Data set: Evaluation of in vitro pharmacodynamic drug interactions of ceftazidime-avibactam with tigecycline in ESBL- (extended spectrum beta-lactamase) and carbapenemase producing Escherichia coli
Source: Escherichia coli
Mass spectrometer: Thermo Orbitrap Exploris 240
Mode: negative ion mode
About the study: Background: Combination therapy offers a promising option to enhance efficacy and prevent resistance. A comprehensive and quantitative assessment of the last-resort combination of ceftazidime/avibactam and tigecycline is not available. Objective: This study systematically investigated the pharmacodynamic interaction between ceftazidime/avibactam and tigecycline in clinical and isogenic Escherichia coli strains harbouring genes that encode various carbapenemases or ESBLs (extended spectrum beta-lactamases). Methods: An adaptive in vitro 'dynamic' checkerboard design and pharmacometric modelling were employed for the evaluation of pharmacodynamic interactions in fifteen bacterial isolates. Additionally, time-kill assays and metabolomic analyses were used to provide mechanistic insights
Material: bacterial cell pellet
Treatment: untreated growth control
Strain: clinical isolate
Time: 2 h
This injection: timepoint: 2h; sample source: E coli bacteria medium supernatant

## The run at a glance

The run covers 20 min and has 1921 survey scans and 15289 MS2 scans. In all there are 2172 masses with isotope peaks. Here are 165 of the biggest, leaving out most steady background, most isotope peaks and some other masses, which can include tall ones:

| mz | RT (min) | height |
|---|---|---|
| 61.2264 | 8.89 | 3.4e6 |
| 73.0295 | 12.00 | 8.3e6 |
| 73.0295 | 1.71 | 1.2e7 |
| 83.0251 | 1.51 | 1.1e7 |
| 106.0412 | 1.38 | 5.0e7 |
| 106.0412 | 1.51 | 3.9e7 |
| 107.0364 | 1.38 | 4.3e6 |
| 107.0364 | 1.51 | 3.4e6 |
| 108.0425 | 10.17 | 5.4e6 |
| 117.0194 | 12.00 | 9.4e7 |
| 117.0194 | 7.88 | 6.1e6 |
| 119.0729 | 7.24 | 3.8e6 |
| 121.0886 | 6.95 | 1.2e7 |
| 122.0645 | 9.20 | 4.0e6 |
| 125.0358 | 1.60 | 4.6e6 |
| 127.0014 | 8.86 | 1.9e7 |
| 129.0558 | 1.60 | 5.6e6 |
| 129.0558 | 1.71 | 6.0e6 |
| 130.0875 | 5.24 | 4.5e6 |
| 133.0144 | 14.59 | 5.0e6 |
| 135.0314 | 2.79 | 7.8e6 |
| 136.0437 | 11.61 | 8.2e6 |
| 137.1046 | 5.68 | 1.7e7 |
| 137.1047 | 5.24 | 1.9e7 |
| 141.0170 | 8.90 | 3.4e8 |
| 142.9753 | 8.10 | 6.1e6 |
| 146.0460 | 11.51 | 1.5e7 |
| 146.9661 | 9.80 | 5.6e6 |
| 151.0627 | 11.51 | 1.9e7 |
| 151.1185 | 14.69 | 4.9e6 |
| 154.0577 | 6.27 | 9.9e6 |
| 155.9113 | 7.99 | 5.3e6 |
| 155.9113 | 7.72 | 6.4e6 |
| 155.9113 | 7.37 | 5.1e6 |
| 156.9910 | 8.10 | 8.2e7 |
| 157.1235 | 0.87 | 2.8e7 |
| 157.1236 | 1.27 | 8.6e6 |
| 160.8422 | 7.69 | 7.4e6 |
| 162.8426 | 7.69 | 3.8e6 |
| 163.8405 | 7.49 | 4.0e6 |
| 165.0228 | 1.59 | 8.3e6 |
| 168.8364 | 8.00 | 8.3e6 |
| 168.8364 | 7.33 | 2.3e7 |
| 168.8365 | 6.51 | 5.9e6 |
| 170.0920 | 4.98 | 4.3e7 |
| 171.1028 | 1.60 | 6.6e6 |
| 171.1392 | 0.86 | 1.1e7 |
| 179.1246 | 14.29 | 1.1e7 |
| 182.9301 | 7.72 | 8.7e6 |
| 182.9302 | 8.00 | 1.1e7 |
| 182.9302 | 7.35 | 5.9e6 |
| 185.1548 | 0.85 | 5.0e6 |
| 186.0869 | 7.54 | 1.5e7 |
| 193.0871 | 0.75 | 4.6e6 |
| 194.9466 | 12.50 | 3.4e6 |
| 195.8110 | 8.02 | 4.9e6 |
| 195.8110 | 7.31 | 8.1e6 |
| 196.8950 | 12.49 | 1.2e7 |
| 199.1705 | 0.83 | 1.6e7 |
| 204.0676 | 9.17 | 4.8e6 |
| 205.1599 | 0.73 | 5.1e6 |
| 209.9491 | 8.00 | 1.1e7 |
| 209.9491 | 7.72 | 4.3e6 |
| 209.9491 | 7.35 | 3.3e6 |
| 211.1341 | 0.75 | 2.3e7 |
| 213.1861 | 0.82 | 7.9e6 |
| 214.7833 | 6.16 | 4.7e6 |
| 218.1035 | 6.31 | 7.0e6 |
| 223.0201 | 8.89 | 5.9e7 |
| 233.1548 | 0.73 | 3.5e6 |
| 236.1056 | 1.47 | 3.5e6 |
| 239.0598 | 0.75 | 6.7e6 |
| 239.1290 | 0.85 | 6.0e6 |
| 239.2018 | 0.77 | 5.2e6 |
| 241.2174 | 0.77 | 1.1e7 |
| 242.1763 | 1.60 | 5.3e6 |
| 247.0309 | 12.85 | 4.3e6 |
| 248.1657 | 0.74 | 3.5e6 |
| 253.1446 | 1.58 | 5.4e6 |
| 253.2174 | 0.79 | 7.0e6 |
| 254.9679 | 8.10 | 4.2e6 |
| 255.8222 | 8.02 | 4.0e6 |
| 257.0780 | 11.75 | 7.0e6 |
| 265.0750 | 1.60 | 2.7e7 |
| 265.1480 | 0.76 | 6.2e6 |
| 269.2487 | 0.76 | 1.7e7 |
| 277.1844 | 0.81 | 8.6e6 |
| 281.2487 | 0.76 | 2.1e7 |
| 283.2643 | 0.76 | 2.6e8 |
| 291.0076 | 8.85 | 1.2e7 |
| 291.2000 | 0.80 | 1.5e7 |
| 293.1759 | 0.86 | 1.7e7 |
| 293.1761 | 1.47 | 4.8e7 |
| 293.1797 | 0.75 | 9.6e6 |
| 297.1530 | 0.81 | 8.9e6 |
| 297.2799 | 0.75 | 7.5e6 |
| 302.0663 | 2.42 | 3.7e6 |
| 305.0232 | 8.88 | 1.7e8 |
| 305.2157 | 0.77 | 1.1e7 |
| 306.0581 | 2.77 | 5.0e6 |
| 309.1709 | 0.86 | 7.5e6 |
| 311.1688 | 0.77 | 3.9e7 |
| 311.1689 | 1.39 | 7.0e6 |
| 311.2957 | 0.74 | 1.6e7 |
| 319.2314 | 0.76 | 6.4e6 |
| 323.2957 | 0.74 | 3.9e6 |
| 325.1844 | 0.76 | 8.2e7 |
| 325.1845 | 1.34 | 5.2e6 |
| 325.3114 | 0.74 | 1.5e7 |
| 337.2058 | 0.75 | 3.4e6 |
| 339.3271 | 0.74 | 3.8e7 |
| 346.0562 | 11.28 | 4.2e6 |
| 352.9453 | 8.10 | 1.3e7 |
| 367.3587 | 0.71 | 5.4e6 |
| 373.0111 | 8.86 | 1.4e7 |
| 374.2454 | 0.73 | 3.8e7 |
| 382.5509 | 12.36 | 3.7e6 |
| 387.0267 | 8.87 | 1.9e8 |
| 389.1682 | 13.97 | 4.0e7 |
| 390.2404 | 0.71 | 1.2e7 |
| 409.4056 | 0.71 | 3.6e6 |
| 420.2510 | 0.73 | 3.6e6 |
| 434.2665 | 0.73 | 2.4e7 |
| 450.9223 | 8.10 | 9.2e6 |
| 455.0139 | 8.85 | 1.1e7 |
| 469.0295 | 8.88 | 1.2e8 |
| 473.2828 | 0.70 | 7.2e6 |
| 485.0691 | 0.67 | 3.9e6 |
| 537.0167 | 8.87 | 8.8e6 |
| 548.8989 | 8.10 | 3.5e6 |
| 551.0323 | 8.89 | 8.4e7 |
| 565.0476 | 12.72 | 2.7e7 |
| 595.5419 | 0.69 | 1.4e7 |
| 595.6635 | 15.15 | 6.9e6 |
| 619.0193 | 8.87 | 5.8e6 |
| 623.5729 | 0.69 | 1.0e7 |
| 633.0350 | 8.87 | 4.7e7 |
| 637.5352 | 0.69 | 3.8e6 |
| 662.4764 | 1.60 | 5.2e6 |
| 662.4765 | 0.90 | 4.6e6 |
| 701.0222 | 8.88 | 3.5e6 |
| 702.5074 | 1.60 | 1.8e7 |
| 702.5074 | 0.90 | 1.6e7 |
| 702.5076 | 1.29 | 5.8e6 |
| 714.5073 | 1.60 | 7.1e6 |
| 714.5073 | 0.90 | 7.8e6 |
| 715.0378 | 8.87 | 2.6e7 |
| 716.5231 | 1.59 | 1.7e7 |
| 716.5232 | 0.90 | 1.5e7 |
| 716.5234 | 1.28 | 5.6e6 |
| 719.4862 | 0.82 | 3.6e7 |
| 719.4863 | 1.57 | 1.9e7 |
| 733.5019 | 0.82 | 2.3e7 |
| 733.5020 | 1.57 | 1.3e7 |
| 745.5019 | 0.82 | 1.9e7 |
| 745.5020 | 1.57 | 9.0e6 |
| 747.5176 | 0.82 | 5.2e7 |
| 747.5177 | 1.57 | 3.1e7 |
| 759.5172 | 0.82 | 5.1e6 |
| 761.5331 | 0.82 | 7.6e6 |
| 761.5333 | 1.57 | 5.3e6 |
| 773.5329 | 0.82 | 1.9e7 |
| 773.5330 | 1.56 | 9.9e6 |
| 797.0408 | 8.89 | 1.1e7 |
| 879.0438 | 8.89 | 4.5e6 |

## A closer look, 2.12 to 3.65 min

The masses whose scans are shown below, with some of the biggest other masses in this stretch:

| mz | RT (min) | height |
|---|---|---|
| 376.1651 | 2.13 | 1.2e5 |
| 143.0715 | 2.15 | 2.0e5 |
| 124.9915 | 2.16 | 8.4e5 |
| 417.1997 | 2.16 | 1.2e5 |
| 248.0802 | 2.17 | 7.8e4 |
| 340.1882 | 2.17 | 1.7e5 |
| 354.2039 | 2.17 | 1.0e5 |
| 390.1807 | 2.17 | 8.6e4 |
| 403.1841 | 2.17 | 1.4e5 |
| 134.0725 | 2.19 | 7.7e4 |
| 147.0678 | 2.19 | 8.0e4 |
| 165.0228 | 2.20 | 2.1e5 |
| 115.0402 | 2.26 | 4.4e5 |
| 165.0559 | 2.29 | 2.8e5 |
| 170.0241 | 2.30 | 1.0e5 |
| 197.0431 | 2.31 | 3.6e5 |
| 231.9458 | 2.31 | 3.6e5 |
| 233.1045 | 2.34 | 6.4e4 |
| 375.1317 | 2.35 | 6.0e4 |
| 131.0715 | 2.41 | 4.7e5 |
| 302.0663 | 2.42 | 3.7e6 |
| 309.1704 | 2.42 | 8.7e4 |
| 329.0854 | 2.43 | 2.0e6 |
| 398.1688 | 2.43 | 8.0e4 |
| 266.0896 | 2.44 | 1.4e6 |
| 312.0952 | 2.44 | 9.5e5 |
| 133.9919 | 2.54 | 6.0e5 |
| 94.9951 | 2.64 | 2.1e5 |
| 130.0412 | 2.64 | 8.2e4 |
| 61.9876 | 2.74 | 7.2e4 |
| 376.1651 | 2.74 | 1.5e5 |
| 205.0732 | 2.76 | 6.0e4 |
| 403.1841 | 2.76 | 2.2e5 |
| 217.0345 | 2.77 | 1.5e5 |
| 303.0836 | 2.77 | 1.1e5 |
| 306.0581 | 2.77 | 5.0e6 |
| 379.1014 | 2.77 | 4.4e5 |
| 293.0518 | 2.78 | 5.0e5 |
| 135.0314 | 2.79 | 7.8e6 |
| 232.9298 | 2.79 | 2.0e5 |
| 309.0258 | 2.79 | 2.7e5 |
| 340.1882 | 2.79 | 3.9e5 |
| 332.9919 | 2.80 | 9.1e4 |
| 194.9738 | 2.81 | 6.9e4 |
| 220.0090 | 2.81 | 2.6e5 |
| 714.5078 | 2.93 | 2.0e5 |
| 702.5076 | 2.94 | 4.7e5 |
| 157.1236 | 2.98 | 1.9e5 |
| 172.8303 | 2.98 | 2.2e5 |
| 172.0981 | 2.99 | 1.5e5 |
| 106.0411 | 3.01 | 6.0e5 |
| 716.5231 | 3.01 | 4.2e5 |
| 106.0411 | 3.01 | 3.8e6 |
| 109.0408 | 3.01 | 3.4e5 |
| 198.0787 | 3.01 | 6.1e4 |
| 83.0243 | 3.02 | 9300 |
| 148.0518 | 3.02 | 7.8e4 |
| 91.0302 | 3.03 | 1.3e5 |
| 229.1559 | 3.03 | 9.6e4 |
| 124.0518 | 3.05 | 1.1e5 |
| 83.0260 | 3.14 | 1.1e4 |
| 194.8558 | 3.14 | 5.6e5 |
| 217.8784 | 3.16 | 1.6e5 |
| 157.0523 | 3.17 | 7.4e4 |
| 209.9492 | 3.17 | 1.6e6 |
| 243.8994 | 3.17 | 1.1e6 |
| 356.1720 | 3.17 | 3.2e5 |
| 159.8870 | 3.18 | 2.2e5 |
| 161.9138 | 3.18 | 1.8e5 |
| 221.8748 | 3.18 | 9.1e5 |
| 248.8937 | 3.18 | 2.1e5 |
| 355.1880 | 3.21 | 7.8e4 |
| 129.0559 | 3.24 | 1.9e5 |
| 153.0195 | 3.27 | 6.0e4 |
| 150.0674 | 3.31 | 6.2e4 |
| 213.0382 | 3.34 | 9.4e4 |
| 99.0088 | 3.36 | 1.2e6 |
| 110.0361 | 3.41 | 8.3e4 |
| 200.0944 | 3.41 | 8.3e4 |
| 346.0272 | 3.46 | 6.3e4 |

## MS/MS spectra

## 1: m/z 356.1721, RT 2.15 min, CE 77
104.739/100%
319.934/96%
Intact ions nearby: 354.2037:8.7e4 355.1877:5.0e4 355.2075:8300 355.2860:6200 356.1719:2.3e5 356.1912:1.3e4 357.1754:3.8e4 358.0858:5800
Tentative composition C17H26NO7-. Another ion of the same compound would help confirm this. Some main peaks are unassigned, so the spectrum may be mixed.

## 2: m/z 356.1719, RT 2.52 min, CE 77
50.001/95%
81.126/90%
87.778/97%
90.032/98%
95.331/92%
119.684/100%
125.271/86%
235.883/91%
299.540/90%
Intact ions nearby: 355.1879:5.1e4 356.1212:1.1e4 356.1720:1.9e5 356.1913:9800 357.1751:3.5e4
Tentative composition C17H26NO7-. This scan alone may not settle the call. Some main peaks are unassigned, so the spectrum may be mixed.

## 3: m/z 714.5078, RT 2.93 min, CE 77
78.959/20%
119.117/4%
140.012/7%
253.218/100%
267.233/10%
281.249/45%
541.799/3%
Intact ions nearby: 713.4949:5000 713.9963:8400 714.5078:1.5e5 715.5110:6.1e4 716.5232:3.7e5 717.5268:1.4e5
phosphatidylethanolamine; PE 16:1_18:1; C39H74NO8P; [M-H]-.
Peak assignments:
  281.249 C18H33O2-
  267.233 C17H31O2-
  253.218 C16H29O2-
  140.012 C2H7NO4P-
  78.959 O3P-

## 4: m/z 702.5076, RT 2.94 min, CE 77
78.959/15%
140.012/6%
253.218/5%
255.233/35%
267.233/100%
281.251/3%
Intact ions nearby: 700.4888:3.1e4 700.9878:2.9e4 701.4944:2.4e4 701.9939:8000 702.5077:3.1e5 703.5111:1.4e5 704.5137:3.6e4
Lipid: PE 16:0_17:1 (C38H74NO8P, [M-H]-).
Peak assignments:
  267.233 C17H31O2-
  255.233 C16H31O2-
  253.218 C16H29O2-
  140.012 C2H7NO4P-
  78.959 O3P-

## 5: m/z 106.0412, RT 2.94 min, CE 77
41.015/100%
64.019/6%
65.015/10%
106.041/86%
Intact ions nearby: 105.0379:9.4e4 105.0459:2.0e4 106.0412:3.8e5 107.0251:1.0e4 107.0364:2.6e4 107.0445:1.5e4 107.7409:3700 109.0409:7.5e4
Ion formula C5H4N3-; adduct and structure open. Confidence 1.00.
Peak assignments:
  106.041 precursor
  65.015 C3HN2- (loss of C2H3N)
  64.019 C4H2N- (loss of CH2N2)

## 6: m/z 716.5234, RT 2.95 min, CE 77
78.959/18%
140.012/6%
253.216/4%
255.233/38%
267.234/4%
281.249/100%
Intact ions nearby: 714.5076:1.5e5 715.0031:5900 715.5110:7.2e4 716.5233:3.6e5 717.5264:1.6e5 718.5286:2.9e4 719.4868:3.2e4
Lipid: PE 16:0_18:1 (C39H76NO8P, [M-H]-).
Peak assignments:
  281.249 C18H33O2-
  267.234 C17H31O2-
  255.233 C16H31O2-
  140.012 C2H7NO4P-
  78.959 O3P-

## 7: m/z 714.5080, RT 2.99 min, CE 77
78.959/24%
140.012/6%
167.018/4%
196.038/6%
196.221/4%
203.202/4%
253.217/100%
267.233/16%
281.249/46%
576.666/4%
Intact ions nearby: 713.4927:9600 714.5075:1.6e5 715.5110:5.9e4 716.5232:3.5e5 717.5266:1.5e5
Fragments are those of a phosphatidylethanolamine. Mass fits PE 34:2, C39H74NO8P, as [M-H]-.
Peak assignments:
  281.249 C18H33O2-
  267.233 C17H31O2-
  253.217 C16H29O2-
  196.038 C5H11NO5P-
  140.012 C2H7NO4P-
  78.959 O3P-

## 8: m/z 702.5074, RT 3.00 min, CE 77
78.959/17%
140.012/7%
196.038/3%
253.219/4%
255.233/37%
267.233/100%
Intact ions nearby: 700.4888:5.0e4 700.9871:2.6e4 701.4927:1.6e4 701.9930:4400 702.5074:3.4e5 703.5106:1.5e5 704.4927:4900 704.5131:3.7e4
PE 16:0_17:1, C38H74NO8P, [M-H]-; phosphatidylethanolamine by its class-specific fragments.
Peak assignments:
  267.233 C17H31O2-
  255.233 C16H31O2-
  253.219 C16H29O2-
  140.012 C2H7NO4P-
  78.959 O3P-

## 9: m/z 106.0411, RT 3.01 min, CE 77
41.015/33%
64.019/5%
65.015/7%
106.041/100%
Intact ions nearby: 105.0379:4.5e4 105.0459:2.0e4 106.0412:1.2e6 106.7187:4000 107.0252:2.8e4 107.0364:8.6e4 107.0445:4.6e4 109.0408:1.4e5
C5H4N3-; most likely C5H5N3 as [M-H]-. No structure assigned. Confidence 0.90.
Candidates for C5H5N3 [M-H]-, with the chance of each:
  0.11 5-ethynyl-1H-imidazol-2-amine, C#Cc1cnc(N)[nH]1
  0.04 CC(CC#N)=NC#N (in silico)
  0.85 not listed
Peak assignments:
  106.041 precursor
  65.015 C3HN2- (loss of C2H3N)
  64.019 C4H2N- (loss of CH2N2)

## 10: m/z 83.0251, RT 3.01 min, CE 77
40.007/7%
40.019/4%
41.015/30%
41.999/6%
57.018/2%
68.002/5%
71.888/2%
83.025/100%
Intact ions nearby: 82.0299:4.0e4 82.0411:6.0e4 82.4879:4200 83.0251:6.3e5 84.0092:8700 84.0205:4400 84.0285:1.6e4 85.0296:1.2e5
Ion formula C3H3N2O-; adduct and structure open. Confidence 1.00.
Peak assignments:
  83.025 precursor
  68.002 C2N2O-•
  41.999 CNO- (loss of C2H3N)
  40.019 C2H2N- (loss of HNCO)

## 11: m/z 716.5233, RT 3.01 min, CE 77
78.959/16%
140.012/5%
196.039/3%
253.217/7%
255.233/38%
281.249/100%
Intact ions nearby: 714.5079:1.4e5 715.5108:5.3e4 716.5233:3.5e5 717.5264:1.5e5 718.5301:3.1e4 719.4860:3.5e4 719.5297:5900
The fragments point to phosphatidylethanolamine: PE 16:0_18:1, C39H76NO8P, [M-H]-. Double-bond positions are not determined.
Peak assignments:
  281.249 C18H33O2-
  255.233 C16H31O2-
  253.217 C16H29O2-
  140.012 C2H7NO4P-
  78.959 O3P-

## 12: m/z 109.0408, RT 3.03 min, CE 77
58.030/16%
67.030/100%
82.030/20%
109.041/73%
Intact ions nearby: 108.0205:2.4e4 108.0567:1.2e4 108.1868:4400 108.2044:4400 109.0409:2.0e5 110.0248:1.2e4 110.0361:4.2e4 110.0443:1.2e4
C5H5N2O-; most likely C5H6N2O as [M-H]-. No structure assigned. Confidence 0.99.
Candidates for C5H6N2O [M-H]-, with the chance of each:
  0.36 N-[(Z)-2-cyanoethenyl]acetamide, CC(=O)NC=CC#N
  0.12 N-(1-cyanoethenyl)acetamide, C=C(C#N)NC(C)=O
  0.04 1-Acetylimidazole, CC(=O)n1ccnc1
  0.48 not listed
Peak assignments:
  109.041 precursor
  82.030 C4H4NO- (loss of HCN)
  67.030 C3H3N2- (loss of C2H2O)

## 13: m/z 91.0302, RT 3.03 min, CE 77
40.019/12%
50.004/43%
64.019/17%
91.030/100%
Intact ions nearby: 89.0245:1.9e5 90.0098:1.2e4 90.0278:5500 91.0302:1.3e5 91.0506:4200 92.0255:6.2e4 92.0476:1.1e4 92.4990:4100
Ion formula C5H3N2-; adduct and structure open. Confidence 1.00.
Peak assignments:
  91.030 precursor
  64.019 C4H2N- (loss of HCN)
  50.004 C3N- (loss of C2H3N)

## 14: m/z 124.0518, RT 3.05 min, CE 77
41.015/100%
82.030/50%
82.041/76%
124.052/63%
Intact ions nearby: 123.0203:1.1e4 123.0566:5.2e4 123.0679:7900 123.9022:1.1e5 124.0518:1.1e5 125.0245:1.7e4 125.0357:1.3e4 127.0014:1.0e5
Ion formula C5H6N3O-; adduct and structure open. Confidence 1.00.
Peak assignments:
  124.052 precursor
  82.041 C3H4N3- (loss of C2H2O)
  82.030 C4H4NO- (loss of CH2N2)

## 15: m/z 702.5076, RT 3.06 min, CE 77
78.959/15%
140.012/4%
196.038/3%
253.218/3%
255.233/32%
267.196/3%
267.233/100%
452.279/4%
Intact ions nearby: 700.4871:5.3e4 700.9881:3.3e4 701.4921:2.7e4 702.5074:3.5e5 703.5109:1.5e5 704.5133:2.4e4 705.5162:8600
The fragments point to phosphatidylethanolamine: PE 16:0_17:1, C38H74NO8P, [M-H]-.
Peak assignments:
  267.233 C17H31O2-
  255.233 C16H31O2-
  140.012 C2H7NO4P-
  78.959 O3P-

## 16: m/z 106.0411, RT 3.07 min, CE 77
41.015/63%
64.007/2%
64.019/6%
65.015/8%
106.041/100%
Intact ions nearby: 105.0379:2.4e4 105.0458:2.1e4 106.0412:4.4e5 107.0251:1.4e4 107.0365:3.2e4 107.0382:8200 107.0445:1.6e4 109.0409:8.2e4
C5H4N3-; most likely C5H5N3 as [M-H]-. No structure assigned. Confidence 0.90.
Candidates for C5H5N3 [M-H]-, with the chance of each:
  0.11 5-ethynyl-1H-imidazol-2-amine, C#Cc1cnc(N)[nH]1
  0.04 CC(CC#N)=NC#N (in silico)
  0.85 not listed
Peak assignments:
  106.041 precursor
  65.015 C3HN2- (loss of C2H3N)
  64.019 C4H2N- (loss of CH2N2)

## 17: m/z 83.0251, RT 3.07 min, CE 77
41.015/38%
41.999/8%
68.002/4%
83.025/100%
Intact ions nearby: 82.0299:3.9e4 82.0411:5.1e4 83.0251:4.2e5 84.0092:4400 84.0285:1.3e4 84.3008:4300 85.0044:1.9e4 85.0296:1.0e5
C3H3N2O-; most likely C3H4N2O as [M-H]-. No structure assigned. Confidence 0.99.
Candidates for C3H4N2O [M-H]-, with the chance of each:
  0.30 N-cyanoacetamide, CC(=O)NC#N
  0.70 not listed
Peak assignments:
  83.025 precursor
  68.002 C2N2O-•
  41.999 CNO- (loss of C2H3N)

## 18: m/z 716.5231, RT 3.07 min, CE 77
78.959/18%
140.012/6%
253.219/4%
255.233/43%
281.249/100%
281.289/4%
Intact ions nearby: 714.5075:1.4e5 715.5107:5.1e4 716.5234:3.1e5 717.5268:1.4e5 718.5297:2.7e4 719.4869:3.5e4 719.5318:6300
Level 3: PE 16:0_18:1 | C39H76NO8P | [M-H]-.
Peak assignments:
  281.249 C18H33O2-
  255.233 C16H31O2-
  140.012 C2H7NO4P-
  78.959 O3P-

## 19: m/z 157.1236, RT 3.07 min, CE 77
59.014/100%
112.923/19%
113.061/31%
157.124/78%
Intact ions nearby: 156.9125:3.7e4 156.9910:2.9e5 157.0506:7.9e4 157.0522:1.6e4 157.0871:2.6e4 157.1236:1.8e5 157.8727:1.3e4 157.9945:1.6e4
C9H17O2-; most likely C9H18O2 as [M-H]-. No structure assigned. Confidence 0.98.
Peak assignments:
  157.124 precursor
  113.061 C6H9O2- (loss of C3H8)
  59.014 C2H3O2- (loss of C7H14)

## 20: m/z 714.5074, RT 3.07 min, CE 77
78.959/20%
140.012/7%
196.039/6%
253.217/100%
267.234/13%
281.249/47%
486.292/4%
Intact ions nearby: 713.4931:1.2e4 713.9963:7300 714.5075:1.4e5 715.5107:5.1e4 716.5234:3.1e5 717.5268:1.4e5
Fragments are those of a phosphatidylethanolamine. Mass fits PE 16:1_18:1, C39H74NO8P, as [M-H]-.
Peak assignments:
  281.249 C18H33O2-
  267.234 C17H31O2-
  253.217 C16H29O2-
  196.039 C5H11NO5P-
  140.012 C2H7NO4P-
  78.959 O3P-

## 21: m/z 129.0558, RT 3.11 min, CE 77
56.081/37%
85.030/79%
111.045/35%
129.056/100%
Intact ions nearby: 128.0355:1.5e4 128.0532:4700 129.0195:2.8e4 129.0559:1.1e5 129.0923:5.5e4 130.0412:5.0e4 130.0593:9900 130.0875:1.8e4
C6H9O3-; most likely C6H10O3 as [M-H]-. No structure assigned. Confidence 0.93.
Candidates for C6H10O3 [M-H]-, with the chance of each:
  0.34 2-Oxohexanoic acid, CCCCC(=O)C(=O)O
  0.06 5-hydroxy-2-oxohexanal, CC(O)CCC(=O)C=O
  0.60 not listed
Peak assignments:
  129.056 precursor
  111.045 C6H7O2- (loss of H2O)
  85.030 C4H5O2- (loss of C2H4O)

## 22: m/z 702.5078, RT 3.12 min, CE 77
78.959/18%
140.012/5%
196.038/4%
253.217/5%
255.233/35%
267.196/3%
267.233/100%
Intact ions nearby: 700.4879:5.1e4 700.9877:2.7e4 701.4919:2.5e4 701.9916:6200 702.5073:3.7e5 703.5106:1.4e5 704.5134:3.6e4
Lipid: PE 16:0_17:1 (C38H74NO8P, [M-H]-).
Peak assignments:
  267.233 C17H31O2-
  255.233 C16H31O2-
  253.217 C16H29O2-
  140.012 C2H7NO4P-
  78.959 O3P-

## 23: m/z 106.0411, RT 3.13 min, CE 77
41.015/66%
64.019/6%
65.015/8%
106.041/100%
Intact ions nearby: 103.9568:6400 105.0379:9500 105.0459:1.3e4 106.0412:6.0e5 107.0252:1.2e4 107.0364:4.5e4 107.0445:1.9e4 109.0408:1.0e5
C5H4N3-; most likely C5H5N3 as [M-H]-. No structure assigned. Confidence 0.90.
Candidates for C5H5N3 [M-H]-, with the chance of each:
  0.11 5-ethynyl-1H-imidazol-2-amine, C#Cc1cnc(N)[nH]1
  0.04 CC(CC#N)=NC#N (in silico)
  0.85 not listed
Peak assignments:
  106.041 precursor
  65.015 C3HN2- (loss of C2H3N)
  64.019 C4H2N- (loss of CH2N2)

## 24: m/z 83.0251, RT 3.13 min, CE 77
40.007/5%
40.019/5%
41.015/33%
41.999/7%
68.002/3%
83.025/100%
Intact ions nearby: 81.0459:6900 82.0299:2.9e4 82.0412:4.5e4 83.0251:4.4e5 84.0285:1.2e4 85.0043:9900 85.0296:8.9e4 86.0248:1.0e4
Ion formula C3H3N2O-; adduct and structure open. Confidence 1.00.
Peak assignments:
  83.025 precursor
  41.999 CNO- (loss of C2H3N)
  40.019 C2H2N- (loss of HNCO)

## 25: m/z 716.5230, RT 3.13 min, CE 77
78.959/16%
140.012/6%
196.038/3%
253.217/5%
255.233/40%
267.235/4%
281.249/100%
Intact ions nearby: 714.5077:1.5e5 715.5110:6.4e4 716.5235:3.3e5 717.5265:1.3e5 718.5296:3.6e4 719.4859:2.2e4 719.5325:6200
Lipid: PE 16:0_18:1 (C39H76NO8P, [M-H]-).
Peak assignments:
  281.249 C18H33O2-
  255.233 C16H31O2-
  253.217 C16H29O2-
  140.012 C2H7NO4P-
  78.959 O3P-

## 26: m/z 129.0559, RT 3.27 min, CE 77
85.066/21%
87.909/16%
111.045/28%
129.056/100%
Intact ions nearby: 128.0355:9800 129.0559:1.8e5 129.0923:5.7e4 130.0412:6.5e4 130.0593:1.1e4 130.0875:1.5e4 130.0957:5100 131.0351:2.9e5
C6H9O3-; most likely C6H10O3 as [M-H]-. No structure assigned. Confidence 0.75.
Candidates for C6H10O3 [M-H]-, with the chance of each:
  0.26 3-Oxohexanoic acid, CCCC(=O)CC(=O)O
  0.12 6-Oxohexanoic acid, O=CCCCCC(=O)O
  0.11 2-methyl-3-oxopentanoic acid, CCC(=O)C(C)C(=O)O
  0.05 2-hydroxy-2-methylpentanedial, CC(O)(C=O)CCC=O
  0.46 not listed
Peak assignments:
  129.056 precursor
  111.045 C6H7O2- (loss of H2O)
  85.066 C5H9O- (loss of CO2)

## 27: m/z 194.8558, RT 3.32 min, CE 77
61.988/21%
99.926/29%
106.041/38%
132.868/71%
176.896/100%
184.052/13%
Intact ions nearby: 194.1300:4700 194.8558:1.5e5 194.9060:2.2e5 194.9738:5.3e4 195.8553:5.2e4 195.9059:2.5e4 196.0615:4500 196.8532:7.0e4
Likely inorganic or metal-containing ion. Confidence 0.80. The spectrum may be mixed.

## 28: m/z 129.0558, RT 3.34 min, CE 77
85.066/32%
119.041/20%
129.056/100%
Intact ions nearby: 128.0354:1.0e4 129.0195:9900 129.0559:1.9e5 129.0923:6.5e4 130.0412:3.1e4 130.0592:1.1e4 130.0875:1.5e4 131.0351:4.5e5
C6H9O3-; most likely C6H10O3 as [M-H]-. No structure assigned. This scan alone may not settle the call. Confidence 0.83.
Candidates for C6H10O3 [M-H]-, with the chance of each:
  0.24 6-Oxohexanoic acid, O=CCCCCC(=O)O
  0.10 3-Oxohexanoic acid, CCCC(=O)CC(=O)O
  0.66 not listed
Peak assignments:
  129.056 precursor
  85.066 C5H9O- (loss of CO2)

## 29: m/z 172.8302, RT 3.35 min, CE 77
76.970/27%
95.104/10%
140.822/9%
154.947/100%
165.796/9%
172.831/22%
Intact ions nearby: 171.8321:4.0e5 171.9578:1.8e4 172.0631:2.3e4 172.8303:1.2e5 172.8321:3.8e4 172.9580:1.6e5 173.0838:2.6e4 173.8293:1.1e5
Likely inorganic or metal-containing ion. Confidence 0.65. The spectrum may be mixed.

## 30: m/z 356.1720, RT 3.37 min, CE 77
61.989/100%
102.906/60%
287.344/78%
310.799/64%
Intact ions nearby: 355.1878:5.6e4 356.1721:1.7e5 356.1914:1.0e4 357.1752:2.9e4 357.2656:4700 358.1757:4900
Tentative composition C17H26NO7-. This scan alone may not settle the call. Some main peaks are unassigned, so the spectrum may be mixed.

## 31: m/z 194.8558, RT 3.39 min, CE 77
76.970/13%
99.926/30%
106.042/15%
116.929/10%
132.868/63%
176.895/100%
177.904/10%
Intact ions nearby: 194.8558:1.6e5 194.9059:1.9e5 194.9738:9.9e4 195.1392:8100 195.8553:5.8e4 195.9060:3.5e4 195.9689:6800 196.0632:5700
Likely inorganic or metal-containing ion. Confidence 0.80. The spectrum may be mixed.

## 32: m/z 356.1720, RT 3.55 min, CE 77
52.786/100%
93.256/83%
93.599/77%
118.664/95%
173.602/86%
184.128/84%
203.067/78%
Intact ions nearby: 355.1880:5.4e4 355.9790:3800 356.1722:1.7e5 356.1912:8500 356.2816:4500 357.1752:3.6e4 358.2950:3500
Tentative composition C17H26NO7-. This scan alone may not settle the call. Some main peaks are unassigned, so the spectrum may be mixed.

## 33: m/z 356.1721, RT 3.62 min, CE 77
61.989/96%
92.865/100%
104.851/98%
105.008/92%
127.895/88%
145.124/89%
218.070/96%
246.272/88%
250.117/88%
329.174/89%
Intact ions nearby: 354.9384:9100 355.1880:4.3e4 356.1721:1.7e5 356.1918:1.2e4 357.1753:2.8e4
Tentative composition C17H26NO7-. This scan alone may not settle the call. Some main peaks are unassigned, so the spectrum may be mixed.

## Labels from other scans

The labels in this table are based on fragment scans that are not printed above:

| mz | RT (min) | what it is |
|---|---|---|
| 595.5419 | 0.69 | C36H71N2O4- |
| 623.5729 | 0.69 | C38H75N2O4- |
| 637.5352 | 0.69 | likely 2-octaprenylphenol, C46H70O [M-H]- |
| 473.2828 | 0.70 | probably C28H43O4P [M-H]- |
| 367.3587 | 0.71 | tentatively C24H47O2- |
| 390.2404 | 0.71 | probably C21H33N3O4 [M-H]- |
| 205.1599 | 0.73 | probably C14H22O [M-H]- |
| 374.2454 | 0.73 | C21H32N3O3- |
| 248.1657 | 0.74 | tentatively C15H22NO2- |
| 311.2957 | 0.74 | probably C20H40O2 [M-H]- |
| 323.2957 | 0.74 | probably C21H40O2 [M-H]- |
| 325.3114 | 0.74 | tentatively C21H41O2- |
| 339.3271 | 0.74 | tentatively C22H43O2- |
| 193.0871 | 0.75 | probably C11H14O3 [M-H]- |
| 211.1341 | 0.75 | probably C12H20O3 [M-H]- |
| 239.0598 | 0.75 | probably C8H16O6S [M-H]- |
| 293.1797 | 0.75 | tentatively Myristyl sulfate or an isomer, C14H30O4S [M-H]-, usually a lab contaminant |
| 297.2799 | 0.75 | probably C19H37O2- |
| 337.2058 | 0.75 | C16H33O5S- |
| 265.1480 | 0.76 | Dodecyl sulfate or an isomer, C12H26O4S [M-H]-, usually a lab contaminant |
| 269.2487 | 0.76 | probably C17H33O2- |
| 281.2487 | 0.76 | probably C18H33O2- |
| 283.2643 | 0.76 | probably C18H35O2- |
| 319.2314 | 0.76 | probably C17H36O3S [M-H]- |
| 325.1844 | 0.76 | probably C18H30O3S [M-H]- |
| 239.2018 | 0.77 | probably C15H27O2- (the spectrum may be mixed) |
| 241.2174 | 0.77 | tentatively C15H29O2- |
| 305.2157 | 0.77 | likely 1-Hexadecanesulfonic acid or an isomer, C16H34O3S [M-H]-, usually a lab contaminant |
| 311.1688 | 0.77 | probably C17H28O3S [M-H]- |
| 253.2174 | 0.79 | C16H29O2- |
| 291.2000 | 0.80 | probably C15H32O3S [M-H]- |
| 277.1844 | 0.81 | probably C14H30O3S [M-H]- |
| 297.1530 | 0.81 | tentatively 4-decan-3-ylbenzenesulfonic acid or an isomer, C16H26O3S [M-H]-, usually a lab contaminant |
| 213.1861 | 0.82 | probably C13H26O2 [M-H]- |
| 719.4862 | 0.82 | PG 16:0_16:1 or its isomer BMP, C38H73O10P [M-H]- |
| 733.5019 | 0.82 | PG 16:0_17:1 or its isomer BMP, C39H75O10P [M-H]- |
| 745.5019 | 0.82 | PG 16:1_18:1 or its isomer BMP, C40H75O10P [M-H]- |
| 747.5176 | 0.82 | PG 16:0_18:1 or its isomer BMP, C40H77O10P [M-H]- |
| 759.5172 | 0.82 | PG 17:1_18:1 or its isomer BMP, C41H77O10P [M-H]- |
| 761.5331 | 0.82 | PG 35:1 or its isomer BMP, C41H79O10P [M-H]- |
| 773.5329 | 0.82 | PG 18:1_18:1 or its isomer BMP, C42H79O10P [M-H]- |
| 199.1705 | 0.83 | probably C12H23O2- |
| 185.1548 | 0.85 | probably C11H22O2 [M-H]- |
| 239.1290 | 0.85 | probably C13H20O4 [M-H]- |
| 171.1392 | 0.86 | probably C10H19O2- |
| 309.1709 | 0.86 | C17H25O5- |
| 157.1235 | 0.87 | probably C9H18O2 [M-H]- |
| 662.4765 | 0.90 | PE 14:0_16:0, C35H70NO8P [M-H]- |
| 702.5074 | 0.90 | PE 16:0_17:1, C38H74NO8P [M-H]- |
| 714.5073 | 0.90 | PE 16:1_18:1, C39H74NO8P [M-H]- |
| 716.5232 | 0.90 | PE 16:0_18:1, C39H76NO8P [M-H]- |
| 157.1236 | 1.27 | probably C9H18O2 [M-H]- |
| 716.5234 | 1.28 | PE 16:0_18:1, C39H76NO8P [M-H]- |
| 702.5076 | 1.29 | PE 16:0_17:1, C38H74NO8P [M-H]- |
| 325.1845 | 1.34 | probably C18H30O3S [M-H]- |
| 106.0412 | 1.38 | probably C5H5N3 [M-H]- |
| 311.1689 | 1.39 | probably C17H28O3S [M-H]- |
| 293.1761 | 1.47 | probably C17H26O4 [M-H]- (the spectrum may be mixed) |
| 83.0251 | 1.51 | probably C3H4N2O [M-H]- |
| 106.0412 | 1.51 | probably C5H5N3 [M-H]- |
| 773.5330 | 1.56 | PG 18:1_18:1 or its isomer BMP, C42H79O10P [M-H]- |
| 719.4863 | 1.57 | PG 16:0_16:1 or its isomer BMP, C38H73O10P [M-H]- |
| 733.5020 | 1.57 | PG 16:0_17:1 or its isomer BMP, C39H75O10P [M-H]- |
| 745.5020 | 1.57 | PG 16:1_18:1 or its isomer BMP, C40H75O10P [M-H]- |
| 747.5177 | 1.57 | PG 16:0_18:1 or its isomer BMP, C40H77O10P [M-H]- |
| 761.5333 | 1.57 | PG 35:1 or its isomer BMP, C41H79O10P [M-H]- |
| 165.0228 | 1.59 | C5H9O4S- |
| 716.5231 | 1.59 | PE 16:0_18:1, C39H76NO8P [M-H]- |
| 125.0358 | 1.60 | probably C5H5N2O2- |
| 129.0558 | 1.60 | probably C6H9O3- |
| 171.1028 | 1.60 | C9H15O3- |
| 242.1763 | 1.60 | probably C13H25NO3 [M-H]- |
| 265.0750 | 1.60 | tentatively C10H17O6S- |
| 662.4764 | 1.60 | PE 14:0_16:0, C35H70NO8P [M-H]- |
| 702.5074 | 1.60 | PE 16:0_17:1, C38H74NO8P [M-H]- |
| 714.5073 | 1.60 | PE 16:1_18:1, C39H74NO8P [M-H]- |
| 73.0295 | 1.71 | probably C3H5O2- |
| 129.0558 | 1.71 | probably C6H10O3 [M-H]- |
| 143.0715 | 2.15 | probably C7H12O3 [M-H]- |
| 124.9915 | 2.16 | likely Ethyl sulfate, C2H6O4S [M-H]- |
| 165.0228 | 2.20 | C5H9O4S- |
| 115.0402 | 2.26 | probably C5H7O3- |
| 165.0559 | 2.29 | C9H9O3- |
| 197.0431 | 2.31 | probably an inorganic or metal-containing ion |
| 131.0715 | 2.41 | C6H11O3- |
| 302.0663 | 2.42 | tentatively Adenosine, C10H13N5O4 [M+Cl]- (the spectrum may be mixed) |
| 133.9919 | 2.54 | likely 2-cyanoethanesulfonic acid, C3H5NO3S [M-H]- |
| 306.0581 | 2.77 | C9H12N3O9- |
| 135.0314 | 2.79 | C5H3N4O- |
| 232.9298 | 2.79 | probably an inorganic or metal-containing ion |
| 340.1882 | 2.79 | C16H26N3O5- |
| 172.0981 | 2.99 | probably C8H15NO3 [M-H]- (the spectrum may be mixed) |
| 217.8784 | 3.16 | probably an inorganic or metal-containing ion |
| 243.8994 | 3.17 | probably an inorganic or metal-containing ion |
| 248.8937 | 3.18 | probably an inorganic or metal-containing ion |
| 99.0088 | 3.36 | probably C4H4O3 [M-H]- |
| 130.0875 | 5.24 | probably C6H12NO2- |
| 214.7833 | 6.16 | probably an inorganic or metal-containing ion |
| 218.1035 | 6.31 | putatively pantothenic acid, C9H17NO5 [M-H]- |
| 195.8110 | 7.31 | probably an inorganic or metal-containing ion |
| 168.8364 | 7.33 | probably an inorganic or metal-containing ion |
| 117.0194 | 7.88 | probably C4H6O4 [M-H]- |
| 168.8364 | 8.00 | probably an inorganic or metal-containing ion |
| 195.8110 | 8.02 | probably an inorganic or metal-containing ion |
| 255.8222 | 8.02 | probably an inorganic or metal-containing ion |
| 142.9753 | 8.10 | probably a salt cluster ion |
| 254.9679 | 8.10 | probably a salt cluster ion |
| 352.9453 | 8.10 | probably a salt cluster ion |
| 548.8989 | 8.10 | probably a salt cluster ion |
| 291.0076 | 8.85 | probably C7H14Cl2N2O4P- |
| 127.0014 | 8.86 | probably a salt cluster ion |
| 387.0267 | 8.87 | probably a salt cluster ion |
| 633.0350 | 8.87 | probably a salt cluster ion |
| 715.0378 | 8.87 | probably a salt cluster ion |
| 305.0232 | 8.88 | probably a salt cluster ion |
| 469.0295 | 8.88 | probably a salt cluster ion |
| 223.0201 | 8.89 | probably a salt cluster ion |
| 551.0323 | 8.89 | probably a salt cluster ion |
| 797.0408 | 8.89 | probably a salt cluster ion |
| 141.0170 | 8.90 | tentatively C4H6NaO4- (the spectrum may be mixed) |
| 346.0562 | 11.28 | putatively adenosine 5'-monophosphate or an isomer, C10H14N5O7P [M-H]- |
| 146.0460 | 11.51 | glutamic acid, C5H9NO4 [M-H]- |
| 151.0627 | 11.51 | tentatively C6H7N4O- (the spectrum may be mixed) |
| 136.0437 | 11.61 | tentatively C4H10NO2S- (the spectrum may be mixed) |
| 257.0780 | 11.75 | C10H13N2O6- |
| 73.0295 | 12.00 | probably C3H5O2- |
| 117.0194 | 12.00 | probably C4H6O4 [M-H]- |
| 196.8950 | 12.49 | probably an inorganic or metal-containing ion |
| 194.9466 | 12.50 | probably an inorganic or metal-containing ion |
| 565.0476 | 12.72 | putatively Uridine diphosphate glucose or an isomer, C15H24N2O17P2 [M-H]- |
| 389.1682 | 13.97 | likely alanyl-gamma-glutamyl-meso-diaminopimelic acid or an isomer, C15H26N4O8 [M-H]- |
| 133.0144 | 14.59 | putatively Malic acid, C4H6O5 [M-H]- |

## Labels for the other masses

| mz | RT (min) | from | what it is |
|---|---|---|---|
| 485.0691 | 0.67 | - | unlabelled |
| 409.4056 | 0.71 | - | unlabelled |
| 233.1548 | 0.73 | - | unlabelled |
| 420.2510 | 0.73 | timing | probably [M+HCOO]- of the molecule that gives 374.2454 (C21H33N3O3) |
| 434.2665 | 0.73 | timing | probably [M+CH3COO]- of the molecule that gives 374.2454 (C21H33N3O3) |
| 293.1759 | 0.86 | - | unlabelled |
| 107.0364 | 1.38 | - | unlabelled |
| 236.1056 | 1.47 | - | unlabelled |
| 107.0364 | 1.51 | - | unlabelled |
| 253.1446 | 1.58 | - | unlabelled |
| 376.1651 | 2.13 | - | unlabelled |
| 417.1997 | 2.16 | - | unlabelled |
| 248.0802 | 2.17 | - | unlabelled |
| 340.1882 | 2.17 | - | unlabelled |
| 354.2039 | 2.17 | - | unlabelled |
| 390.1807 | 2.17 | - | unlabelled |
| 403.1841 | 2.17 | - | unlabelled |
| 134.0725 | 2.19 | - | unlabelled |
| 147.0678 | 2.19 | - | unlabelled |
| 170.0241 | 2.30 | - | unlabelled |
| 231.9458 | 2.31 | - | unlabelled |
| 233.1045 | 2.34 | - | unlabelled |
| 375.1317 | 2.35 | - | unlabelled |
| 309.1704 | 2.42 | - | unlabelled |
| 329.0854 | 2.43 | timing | probably [M+NO3]- of the molecule that gives 302.0663 (tentatively Adenosine) |
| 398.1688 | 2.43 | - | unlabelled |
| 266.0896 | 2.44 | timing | probably [M-H]- of the molecule that gives 302.0663 (tentatively Adenosine) |
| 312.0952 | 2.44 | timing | probably [M+HCOO]- of the molecule that gives 302.0663 (tentatively Adenosine) |
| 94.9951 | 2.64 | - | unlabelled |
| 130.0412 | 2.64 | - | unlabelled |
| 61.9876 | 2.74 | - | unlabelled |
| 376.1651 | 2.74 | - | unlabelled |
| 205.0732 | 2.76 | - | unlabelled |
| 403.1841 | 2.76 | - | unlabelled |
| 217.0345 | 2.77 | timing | probably [M-H+CH3COONa]- of the molecule that gives 135.0314 (C5H4N4O) |
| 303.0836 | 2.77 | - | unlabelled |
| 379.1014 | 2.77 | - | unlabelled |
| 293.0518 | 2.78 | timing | probably [2M+Na-2H]- of the molecule that gives 135.0314 (C5H4N4O) |
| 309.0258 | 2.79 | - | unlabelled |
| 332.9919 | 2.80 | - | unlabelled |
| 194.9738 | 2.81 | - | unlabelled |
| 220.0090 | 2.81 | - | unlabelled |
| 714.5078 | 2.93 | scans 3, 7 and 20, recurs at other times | PE 16:1_18:1, C39H74NO8P [M-H]- (perhaps background, or a peak's tail) |
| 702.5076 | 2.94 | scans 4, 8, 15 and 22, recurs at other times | PE 16:0_17:1, C38H74NO8P [M-H]- (perhaps background, or a peak's tail) |
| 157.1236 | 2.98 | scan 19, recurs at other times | probably C9H18O2 [M-H]- (perhaps background, or a peak's tail) |
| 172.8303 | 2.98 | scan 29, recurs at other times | probably an inorganic or metal-containing ion (perhaps background, or a peak's tail) |
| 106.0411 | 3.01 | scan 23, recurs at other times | probably C5H5N3 [M-H]- (perhaps background, or a peak's tail) |
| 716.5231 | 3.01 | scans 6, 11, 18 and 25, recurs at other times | PE 16:0_18:1, C39H76NO8P [M-H]- (perhaps background, or a peak's tail) |
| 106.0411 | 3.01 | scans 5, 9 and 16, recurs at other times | probably C5H5N3 [M-H]- (perhaps background, or a peak's tail) |
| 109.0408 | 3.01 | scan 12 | probably C5H6N2O [M-H]- |
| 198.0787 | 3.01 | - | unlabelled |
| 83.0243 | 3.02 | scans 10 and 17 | probably C3H4N2O [M-H]- |
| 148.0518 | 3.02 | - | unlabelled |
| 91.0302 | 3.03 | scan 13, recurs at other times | C5H3N2- (perhaps background, or a peak's tail) |
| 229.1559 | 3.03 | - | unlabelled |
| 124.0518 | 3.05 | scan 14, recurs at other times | C5H6N3O- (perhaps background, or a peak's tail) |
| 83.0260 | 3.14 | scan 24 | C3H3N2O- |
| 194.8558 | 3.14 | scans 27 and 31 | probably an inorganic or metal-containing ion |
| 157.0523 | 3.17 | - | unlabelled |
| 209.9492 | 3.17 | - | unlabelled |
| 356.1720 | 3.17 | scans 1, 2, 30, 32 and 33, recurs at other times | tentatively C17H26NO7- (the spectrum may be mixed) (perhaps background, or a peak's tail) |
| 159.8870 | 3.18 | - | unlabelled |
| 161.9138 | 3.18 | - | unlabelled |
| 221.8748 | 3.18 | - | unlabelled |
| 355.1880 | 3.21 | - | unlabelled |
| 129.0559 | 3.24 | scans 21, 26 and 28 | probably C6H10O3 [M-H]- |
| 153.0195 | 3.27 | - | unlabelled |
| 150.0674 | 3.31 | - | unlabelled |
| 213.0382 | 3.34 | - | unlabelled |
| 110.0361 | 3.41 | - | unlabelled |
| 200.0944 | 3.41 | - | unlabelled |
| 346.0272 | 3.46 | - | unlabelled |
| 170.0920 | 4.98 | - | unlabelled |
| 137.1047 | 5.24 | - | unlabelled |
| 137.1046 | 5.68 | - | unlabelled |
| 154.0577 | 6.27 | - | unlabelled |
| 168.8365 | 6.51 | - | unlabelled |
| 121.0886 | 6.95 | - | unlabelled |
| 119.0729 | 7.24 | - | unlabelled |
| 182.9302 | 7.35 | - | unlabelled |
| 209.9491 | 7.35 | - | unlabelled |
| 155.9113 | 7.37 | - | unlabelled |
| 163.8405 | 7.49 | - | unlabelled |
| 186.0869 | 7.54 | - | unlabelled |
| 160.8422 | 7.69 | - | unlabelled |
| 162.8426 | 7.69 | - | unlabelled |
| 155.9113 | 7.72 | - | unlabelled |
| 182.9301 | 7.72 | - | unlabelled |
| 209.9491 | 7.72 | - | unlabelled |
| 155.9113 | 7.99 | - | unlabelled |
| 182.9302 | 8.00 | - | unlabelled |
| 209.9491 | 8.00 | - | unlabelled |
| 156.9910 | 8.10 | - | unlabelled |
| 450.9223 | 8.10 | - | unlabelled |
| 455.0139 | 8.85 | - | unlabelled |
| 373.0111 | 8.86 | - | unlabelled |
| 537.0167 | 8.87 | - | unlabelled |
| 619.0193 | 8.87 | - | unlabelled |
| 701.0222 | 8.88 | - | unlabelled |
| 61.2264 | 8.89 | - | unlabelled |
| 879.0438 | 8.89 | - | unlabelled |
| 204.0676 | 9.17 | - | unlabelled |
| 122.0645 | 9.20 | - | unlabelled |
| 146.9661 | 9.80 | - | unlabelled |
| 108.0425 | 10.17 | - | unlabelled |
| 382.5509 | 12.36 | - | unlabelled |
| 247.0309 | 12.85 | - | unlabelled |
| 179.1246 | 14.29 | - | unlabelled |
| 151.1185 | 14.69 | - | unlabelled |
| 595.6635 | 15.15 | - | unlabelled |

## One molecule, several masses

- At 0.73 min, 3 masses probably come from one molecule, C21H33N3O3: 374.2454 [M-H]-, 420.2510 [M+HCOO]- and 434.2665 [M+CH3COO]-.
- At 2.42 min, 4 masses probably come from one molecule, tentatively Adenosine (C10H13N5O4): 302.0663 [M+Cl]-, 266.0896 [M-H]-, 312.0952 [M+HCOO]- and 329.0854 [M+NO3]-.
- At 2.79 min, 3 masses probably come from one molecule, C5H4N4O: 135.0314 [M-H]-, 217.0345 [M-H+CH3COONa]- and 293.0518 [2M+Na-2H]-.